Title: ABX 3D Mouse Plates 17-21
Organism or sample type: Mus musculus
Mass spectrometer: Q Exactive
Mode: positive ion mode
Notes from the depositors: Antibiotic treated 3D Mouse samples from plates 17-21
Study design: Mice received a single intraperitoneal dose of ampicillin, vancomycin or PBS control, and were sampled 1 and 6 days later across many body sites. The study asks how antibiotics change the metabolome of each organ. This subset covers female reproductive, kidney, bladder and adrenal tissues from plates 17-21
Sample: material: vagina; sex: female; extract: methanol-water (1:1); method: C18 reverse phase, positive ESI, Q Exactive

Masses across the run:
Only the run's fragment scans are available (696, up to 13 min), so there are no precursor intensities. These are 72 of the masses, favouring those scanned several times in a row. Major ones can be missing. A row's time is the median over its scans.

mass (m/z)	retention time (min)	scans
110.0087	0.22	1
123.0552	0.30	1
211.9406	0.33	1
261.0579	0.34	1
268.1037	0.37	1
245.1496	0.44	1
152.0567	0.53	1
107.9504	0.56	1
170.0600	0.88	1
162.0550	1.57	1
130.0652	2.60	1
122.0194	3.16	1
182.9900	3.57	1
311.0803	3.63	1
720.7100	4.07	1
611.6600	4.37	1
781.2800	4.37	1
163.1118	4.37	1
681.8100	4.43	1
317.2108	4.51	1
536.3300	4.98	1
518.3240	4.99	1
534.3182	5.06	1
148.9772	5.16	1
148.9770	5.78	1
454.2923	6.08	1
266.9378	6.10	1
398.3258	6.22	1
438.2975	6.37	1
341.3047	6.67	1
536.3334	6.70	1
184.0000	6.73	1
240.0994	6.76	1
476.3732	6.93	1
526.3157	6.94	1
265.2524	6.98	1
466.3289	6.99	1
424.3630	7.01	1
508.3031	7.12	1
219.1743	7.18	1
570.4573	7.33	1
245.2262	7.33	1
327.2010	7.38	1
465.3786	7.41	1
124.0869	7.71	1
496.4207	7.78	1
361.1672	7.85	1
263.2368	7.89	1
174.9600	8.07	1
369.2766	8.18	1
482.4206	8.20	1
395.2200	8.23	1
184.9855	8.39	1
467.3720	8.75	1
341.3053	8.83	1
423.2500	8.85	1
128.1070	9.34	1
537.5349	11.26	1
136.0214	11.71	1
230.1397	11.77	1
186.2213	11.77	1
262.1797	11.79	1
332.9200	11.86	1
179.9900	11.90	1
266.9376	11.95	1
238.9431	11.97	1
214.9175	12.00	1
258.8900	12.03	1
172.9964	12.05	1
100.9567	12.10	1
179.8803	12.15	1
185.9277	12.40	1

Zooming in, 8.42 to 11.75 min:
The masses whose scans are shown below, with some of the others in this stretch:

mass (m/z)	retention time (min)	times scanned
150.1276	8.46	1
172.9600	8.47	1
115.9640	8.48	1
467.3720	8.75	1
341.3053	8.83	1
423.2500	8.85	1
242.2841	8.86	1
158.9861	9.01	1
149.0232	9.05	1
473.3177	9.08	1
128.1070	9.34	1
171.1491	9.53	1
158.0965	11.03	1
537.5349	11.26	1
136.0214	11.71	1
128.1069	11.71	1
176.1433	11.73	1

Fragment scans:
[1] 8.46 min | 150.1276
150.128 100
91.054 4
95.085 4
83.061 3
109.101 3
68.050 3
The ion is C10H16N+.
Assigned peaks: 68.050 = C4H6N+; 91.054 = C7H7+; 95.085 = C7H11+; 109.101 = C8H13+; 150.128 = C10H16N+ precursor

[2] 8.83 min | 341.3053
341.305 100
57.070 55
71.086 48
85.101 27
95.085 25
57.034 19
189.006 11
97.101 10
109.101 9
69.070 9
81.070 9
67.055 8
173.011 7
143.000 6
The ion is C21H41O3+. Likely class: Glycerolipids.
Assigned peaks: 57.034 = C3H5O+; 57.070 = C4H9+; 67.055 = C5H7+; 69.070 = C5H9+; 71.086 = C5H11+; 81.070 = C6H9+; 85.101 = C6H13+; 95.085 = C7H11+; 97.101 = C7H13+; 109.101 = C8H13+; 341.305 = C21H41O3+ precursor

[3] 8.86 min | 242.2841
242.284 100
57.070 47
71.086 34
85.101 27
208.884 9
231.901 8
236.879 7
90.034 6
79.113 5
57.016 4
The ion is C16H36N+.
Assigned peaks: 57.070 = C4H9+; 71.086 = C5H11+; 85.101 = C6H13+; 242.284 = C16H36N+ precursor

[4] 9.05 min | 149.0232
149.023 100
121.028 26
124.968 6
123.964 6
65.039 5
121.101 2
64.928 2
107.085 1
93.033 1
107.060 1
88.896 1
The ion is C8H5O3+.
Assigned peaks: 65.039 = C5H5+; 93.033 = C6H5O+; 121.028 = C7H5O2+; 149.023 = C8H5O3+ precursor

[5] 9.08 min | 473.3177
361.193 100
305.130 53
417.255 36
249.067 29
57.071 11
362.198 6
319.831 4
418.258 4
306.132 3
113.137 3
Ion C29H46O3P+, likely [M+H]+ of C29H45O3P; structure open.
Assigned peaks: 57.071 = C4H9+; 249.067 = C13H14O3P+; 305.130 = C17H22O3P+; 361.193 = C21H30O3P+; 417.255 = C25H38O3P+
Possible structures for C29H45O3P [M+H]+ (probability): CC(C)(C)c1ccc(OP(C)(=O)Oc2ccc(C(C)(C)C)cc2C(C)(C)C)c(C(C)(C)C)c1: 0.25; bis(2,4-ditert-butylphenyl) methyl phosphite, COP(Oc1ccc(C(C)(C)C)cc1C(C)(C)C)Oc1ccc(C(C)(C)C)cc1C(C)(C)C: 0.14; Cc1cc(C(C)(C)C)c(OP(O)Oc2ccc(C(C)(C)C)cc2C(C)(C)C)c(C(C)(C)C)c1: 0.11; not listed: 0.50

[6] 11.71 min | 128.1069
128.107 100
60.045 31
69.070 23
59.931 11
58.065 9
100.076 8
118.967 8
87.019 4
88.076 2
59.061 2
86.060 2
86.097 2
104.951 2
The ion is C7H14NO+.
Assigned peaks: 58.065 = C3H8N+; 60.045 = C2H6NO+; 69.070 = C5H9+; 86.060 = C4H8NO+; 86.097 = C5H12N+; 88.076 = C4H10NO+; 100.076 = C5H10NO+; 128.107 = C7H14NO+ precursor
Possible structures for C7H13NO [M+H]+ (probability): N-cyclopentylacetamide, CC(=O)NC1CCCC1: 0.17; 2,4,4-trimethyl-5,6-dihydro-1,3-oxazine, CC1=NC(C)(C)CCO1: 0.04; not listed: 0.79

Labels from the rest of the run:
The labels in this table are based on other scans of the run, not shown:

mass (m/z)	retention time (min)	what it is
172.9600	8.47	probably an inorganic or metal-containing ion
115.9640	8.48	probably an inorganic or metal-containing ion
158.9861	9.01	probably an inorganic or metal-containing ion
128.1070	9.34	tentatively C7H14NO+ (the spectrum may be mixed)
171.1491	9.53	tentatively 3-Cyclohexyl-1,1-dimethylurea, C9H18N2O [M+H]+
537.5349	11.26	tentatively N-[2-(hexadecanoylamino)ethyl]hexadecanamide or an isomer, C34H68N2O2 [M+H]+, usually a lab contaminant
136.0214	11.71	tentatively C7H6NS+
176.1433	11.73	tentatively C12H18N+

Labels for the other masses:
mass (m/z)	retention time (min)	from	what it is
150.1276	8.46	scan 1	C10H16N+
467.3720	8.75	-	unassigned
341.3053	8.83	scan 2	C21H41O3+
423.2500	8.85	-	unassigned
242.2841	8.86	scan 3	C16H36N+
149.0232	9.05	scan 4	C8H5O3+
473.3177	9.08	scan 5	probably C29H45O3P [M+H]+
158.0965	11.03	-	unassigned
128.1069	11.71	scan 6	C7H14NO+